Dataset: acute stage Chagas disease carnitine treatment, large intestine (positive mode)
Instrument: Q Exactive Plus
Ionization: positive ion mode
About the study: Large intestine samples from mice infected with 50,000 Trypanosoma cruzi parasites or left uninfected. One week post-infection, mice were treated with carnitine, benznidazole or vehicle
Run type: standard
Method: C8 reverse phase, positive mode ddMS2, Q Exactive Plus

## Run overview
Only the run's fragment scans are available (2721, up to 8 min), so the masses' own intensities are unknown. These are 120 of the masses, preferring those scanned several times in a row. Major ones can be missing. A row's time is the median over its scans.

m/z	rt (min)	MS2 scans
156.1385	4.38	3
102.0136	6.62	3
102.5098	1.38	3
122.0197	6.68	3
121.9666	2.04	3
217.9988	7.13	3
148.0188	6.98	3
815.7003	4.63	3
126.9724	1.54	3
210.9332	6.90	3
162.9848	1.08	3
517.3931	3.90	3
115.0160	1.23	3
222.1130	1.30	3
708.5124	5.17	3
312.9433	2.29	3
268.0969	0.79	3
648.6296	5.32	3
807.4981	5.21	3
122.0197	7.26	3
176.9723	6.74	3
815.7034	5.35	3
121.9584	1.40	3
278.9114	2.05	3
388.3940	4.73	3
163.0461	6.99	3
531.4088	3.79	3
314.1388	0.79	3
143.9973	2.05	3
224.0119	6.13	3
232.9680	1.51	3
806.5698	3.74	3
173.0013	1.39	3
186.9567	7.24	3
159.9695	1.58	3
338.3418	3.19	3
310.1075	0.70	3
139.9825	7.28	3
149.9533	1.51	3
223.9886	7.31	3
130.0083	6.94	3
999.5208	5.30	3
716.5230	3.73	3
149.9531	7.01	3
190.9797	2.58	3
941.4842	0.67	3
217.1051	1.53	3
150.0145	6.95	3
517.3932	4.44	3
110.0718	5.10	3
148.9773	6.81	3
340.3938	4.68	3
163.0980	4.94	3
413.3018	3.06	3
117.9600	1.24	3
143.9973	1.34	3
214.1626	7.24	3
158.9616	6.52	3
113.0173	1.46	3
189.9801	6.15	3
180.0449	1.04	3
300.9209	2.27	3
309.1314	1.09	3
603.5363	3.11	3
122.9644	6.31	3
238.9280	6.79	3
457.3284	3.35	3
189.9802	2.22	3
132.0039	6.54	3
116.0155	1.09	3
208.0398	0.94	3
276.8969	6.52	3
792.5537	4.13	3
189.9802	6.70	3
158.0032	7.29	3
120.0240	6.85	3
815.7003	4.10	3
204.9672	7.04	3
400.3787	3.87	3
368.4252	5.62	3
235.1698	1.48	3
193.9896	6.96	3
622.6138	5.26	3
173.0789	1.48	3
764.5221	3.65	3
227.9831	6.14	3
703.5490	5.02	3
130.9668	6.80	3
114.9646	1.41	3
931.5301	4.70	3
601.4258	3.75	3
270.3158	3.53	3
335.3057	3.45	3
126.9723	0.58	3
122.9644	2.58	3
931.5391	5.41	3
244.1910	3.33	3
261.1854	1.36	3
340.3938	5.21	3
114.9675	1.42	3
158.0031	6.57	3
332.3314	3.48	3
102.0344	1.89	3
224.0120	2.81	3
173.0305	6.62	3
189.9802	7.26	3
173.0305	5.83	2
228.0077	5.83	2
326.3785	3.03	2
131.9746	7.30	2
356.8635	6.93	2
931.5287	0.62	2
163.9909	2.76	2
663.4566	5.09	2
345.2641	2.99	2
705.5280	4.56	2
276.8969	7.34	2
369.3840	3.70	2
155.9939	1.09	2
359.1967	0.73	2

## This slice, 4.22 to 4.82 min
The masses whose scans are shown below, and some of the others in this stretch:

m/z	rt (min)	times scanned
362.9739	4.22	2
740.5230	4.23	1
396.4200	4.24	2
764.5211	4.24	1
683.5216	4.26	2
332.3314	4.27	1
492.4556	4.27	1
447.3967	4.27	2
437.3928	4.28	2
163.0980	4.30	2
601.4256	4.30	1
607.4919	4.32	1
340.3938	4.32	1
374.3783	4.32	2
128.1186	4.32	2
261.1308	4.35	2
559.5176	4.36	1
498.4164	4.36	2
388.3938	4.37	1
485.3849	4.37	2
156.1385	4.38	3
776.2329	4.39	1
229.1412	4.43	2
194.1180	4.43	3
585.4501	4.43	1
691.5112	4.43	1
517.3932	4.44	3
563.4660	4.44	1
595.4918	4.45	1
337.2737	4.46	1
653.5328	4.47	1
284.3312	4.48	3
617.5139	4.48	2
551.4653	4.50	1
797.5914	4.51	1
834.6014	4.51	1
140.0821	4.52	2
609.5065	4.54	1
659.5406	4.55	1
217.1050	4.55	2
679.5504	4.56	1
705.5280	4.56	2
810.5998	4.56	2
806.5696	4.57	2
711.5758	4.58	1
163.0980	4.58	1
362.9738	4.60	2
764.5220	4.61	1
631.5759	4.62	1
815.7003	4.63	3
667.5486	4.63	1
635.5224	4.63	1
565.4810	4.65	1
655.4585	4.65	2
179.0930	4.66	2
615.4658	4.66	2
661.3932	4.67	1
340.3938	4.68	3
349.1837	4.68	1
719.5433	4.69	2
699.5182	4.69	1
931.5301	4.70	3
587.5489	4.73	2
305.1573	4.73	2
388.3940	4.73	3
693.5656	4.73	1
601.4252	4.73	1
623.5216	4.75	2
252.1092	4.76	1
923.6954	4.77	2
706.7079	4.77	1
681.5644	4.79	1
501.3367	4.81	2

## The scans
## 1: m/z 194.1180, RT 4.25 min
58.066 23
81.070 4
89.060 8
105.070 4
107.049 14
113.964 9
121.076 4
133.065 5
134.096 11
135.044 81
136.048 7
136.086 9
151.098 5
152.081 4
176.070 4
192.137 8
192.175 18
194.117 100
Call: Fragments: 135.044 C8H7O2+, 134.096 C9H12N+, 107.049 C7H7O+, 58.066 C3H8N+. C11H16NO2+; most likely C11H15NO2 as [M+H]+. No structure assigned.

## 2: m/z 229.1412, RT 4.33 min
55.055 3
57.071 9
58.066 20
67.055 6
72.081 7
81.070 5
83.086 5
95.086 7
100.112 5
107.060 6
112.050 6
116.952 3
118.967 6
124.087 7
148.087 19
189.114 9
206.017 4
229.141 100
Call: Best ion formula, uncertain: C10H22NaO4+. This spectrum alone may not be enough to confirm it.

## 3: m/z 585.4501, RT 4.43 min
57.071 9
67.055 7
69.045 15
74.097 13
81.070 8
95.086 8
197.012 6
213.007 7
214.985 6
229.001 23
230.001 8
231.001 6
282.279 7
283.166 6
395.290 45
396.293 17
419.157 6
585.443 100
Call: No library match. Formula: undetermined. Low-mass fragments fit 95.086 C7H11+, 81.070 C6H9+, 74.097 C4H12N+, 69.045 C3H5N2+, 57.071 C4H9+.

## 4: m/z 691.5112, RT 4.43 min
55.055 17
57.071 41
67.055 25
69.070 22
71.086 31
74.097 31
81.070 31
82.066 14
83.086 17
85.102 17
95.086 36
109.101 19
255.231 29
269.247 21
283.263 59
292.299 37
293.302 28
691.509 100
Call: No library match. Formula: undetermined. Low-mass fragments fit 95.086 C7H11+, 81.070 C6H9+, 74.097 C4H12N+, 71.086 C5H11+, 57.071 C4H9+.

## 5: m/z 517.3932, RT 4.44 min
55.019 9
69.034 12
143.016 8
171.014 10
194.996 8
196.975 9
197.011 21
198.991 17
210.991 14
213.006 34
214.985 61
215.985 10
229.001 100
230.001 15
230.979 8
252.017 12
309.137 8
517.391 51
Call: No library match. Formula: undetermined. Low-mass fragments fit 69.034 C4H5O+, 55.019 C3H3O+.

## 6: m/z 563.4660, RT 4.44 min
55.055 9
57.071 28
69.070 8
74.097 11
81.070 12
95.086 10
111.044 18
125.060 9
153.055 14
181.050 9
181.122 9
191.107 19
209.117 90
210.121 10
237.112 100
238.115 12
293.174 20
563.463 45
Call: C35H63O5+; most likely C35H62O5 as [M+H]+. No structure assigned.

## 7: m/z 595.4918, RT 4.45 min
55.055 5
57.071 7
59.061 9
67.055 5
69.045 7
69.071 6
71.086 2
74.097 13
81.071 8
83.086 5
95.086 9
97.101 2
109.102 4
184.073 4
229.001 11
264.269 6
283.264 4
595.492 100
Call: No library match. Formula: undetermined. Low-mass fragments fit 95.086 C7H11+, 81.071 C6H9+, 74.097 C4H12N+, 59.061 C2H7N2+, 57.071 C4H9+.

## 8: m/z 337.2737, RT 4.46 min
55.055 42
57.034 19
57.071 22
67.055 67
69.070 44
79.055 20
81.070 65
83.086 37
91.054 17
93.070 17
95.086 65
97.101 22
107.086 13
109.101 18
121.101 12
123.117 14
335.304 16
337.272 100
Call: Peaks explained: 95.086 C7H11+, 83.086 C6H11+, 81.070 C6H9+, 69.070 C5H9+, 67.055 C5H7+, 55.055 C4H7+. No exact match. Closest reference: MG 18:1 ([M+H-H2O]+ 339.2894), shifted by -2.0157 (-H2). That gives C21H37O3+. Treat the relationship as a lead only.

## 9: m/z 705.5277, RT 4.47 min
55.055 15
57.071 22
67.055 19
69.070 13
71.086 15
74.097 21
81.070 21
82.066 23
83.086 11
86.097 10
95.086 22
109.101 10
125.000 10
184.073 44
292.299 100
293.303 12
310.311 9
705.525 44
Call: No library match. Formula: undetermined. Low-mass fragments fit 95.086 C7H11+, 82.066 C5H8N+, 81.070 C6H9+, 74.097 C4H12N+, 57.071 C4H9+.

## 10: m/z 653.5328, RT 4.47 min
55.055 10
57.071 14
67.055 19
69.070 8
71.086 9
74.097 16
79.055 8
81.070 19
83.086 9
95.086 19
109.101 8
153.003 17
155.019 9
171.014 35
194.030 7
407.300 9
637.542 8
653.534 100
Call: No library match. Formula: undetermined. Low-mass fragments fit 95.086 C7H11+, 81.070 C6H9+, 74.097 C4H12N+, 67.055 C5H7+, 57.071 C4H9+.

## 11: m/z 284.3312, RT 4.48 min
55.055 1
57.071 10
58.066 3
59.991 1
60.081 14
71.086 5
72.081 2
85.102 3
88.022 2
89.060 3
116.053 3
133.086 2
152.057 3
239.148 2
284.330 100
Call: Assigned product ions: 71.086 C5H11+, 60.081 C3H10N+, 57.071 C4H9+. C19H42N+; most likely C19H42N as [M]+. No structure assigned. Likely class: Organonitrogen compounds.
Ranked candidates for C19H42N [M]+:
- cetrimonium, CCCCCCCCCCCCCCCC[N+](C)(C)C, p=0.15
- something else, p=0.85

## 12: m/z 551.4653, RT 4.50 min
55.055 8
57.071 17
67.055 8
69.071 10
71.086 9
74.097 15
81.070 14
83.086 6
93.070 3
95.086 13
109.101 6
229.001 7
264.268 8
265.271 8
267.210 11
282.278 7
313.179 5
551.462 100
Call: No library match. Formula: undetermined. Low-mass fragments fit 95.086 C7H11+, 81.070 C6H9+, 74.097 C4H12N+, 69.071 C5H9+, 57.071 C4H9+.

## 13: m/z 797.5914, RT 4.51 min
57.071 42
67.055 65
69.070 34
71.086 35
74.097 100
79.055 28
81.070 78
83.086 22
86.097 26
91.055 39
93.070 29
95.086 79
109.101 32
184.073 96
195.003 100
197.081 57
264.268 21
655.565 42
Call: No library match. Formula: undetermined. Low-mass fragments fit 95.086 C7H11+, 81.070 C6H9+, 74.097 C4H12N+, 67.055 C5H7+, 57.071 C4H9+.

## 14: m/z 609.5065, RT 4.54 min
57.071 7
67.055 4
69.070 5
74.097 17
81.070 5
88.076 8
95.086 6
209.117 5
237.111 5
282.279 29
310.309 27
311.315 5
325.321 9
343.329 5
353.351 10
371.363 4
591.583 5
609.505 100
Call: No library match. Formula: undetermined. Low-mass fragments fit 95.086 C7H11+, 88.076 C4H10NO+, 81.070 C6H9+, 74.097 C4H12N+, 57.071 C4H9+.

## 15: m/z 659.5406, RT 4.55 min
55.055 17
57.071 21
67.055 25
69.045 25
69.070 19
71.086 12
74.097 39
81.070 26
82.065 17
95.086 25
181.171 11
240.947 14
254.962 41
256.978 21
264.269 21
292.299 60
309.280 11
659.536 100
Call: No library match. Formula: undetermined. Low-mass fragments fit 95.086 C7H11+, 81.070 C6H9+, 74.097 C4H12N+, 69.045 C3H5N2+, 67.055 C5H7+.

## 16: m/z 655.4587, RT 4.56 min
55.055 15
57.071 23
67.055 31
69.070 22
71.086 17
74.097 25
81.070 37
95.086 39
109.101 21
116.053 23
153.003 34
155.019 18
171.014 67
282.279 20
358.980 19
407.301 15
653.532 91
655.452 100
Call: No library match. Formula: undetermined. Low-mass fragments fit 95.086 C7H11+, 81.070 C6H9+, 74.097 C4H12N+, 67.055 C5H7+, 57.071 C4H9+.

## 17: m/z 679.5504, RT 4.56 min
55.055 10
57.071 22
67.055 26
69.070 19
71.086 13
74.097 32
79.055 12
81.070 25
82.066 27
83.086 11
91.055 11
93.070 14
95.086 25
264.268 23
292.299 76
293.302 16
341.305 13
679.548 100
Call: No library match. Formula: undetermined. Low-mass fragments fit 95.086 C7H11+, 82.066 C5H8N+, 81.070 C6H9+, 74.097 C4H12N+, 67.055 C5H7+.

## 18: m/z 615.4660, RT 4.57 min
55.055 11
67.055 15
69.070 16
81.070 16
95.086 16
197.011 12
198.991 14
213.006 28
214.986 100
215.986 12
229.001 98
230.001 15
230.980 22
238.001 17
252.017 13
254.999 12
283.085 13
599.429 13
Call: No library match. Formula: undetermined. Low-mass fragments fit 95.086 C7H11+, 81.070 C6H9+, 69.070 C5H9+, 67.055 C5H7+, 55.055 C4H7+.

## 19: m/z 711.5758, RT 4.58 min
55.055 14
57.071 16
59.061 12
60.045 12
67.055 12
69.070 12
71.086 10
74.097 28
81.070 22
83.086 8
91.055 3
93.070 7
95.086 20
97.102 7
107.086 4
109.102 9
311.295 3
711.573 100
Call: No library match. Formula: undetermined. Low-mass fragments fit 95.086 C7H11+, 81.070 C6H9+, 74.097 C4H12N+, 57.071 C4H9+, 55.055 C4H7+.

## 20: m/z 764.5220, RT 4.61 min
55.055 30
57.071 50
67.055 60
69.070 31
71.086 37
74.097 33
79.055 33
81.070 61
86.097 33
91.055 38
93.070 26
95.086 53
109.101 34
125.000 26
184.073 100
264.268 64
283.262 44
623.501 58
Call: Peaks explained: 264.268 C18H34N+, 184.073 C5H15NO4P+, 95.086 C7H11+, 81.070 C6H9+, 67.055 C5H7+, 57.071 C4H9+. Best ion formula, uncertain: C43H75NO8P+. Likely class: Glycerophospholipids.

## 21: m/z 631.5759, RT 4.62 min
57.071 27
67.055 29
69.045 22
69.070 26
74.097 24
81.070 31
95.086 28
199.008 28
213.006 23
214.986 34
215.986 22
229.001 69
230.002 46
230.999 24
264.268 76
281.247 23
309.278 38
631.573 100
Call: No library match. Formula: undetermined. Low-mass fragments fit 95.086 C7H11+, 81.070 C6H9+, 69.070 C5H9+, 67.055 C5H7+, 57.071 C4H9+.

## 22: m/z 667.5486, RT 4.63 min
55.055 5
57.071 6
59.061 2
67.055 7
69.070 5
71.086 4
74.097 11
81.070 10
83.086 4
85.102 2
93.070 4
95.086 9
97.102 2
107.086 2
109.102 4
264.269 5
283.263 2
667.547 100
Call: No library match. Formula: undetermined. Low-mass fragments fit 95.086 C7H11+, 81.070 C6H9+, 74.097 C4H12N+, 67.055 C5H7+, 57.071 C4H9+.

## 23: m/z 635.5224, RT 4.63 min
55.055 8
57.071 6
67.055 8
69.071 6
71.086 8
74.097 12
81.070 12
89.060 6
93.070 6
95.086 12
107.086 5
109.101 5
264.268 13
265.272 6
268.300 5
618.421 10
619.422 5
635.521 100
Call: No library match. Formula: undetermined. Low-mass fragments fit 95.086 C7H11+, 81.070 C6H9+, 74.097 C4H12N+, 71.086 C5H11+, 67.055 C5H7+.

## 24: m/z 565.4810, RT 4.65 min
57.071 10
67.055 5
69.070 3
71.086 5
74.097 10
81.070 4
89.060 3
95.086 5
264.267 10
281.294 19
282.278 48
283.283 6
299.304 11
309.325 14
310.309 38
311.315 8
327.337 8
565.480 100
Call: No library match. Formula: undetermined. Low-mass fragments fit 95.086 C7H11+, 74.097 C4H12N+, 71.086 C5H11+, 67.055 C5H7+, 57.071 C4H9+.

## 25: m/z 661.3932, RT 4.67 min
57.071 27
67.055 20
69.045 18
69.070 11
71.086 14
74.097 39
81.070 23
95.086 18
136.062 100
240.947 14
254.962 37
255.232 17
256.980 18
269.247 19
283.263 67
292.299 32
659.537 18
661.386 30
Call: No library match. Formula: undetermined. Low-mass fragments fit 95.086 C7H11+, 81.070 C6H9+, 74.097 C4H12N+, 67.055 C5H7+, 57.071 C4H9+.

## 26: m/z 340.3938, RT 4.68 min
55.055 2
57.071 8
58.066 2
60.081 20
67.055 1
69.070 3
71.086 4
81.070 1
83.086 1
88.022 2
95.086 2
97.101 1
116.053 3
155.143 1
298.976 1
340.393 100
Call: Peaks explained: 71.086 C5H11+, 69.070 C5H9+, 60.081 C3H10N+, 57.071 C4H9+. Ion formula C23H50N+; adduct and structure open. Likely class: Organonitrogen compounds.

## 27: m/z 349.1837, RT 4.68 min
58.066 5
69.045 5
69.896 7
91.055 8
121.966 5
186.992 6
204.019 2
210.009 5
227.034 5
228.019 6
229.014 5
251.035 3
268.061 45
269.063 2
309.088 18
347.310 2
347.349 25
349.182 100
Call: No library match. Formula: undetermined. Low-mass fragments fit 91.055 C7H7+, 69.045 C3H5N2+, 58.066 C3H8N+. Possible markers: 91.055 (benzyl or tropylium).

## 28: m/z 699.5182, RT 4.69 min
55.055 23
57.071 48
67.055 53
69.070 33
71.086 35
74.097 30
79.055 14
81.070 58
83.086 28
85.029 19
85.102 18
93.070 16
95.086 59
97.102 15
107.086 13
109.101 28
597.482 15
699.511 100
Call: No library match. Formula: undetermined. Low-mass fragments fit 95.086 C7H11+, 81.070 C6H9+, 71.086 C5H11+, 67.055 C5H7+, 57.071 C4H9+.

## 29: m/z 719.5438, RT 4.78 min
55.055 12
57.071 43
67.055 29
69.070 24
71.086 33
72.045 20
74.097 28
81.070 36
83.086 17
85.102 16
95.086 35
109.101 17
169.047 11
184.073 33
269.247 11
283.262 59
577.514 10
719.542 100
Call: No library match. Formula: undetermined. Low-mass fragments fit 95.086 C7H11+, 81.070 C6H9+, 71.086 C5H11+, 67.055 C5H7+, 57.071 C4H9+.

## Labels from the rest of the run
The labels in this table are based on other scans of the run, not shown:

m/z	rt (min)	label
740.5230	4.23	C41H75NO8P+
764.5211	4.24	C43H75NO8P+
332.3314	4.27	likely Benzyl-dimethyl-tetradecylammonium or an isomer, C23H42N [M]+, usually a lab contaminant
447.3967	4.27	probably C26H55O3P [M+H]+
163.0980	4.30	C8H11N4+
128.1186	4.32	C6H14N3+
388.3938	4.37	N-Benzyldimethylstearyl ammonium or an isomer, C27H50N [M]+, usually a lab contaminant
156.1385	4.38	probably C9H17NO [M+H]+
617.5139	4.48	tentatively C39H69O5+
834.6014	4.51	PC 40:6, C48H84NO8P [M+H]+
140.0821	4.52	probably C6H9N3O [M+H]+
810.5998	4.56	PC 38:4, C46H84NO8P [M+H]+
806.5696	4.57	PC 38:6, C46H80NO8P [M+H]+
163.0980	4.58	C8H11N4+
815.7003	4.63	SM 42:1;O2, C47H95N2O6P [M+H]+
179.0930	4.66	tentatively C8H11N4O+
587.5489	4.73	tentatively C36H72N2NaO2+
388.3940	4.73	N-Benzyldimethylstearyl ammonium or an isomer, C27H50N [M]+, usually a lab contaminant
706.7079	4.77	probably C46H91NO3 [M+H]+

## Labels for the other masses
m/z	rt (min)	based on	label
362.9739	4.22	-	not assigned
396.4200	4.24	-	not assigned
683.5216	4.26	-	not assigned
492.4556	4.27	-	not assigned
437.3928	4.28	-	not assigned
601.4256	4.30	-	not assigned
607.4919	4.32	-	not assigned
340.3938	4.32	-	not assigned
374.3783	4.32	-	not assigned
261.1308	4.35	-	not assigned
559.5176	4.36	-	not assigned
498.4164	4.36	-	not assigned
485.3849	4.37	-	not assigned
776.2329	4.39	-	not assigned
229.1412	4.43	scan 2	tentatively C10H22NaO4+
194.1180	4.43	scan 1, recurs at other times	probably C11H15NO2 [M+H]+ (perhaps background, or a peak's tail)
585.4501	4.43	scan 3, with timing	probably [M+Na]+ of the molecule that gives 563.4660 (C35H62O5)
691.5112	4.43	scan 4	not assigned
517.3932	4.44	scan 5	not assigned
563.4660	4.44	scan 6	probably C35H62O5 [M+H]+
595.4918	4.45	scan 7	not assigned
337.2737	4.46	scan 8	C21H37O3+
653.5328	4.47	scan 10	not assigned
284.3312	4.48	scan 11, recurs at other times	probably C19H42N [M]+ (perhaps background, or a peak's tail)
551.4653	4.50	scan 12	not assigned
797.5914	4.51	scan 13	not assigned
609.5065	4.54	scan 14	not assigned
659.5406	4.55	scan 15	not assigned
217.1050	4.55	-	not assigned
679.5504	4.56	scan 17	not assigned
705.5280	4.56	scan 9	not assigned
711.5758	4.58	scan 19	not assigned
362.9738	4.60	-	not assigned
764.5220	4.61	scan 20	tentatively C43H75NO8P+
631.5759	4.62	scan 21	not assigned
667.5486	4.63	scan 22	not assigned
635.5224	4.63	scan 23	not assigned
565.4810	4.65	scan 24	not assigned
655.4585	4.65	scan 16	not assigned
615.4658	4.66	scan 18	not assigned
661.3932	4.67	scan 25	not assigned
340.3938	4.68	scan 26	C23H50N+
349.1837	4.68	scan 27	not assigned
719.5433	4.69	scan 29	not assigned
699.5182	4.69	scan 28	not assigned
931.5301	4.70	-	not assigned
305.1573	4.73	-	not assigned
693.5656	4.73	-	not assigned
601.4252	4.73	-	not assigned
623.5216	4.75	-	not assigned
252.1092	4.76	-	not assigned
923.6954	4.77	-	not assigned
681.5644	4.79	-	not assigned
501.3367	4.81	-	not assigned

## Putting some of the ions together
- At 4.44 min, 2 masses probably come from one molecule, C35H62O5: 563.4660 [M+H]+ and 585.4501 [M+Na]+.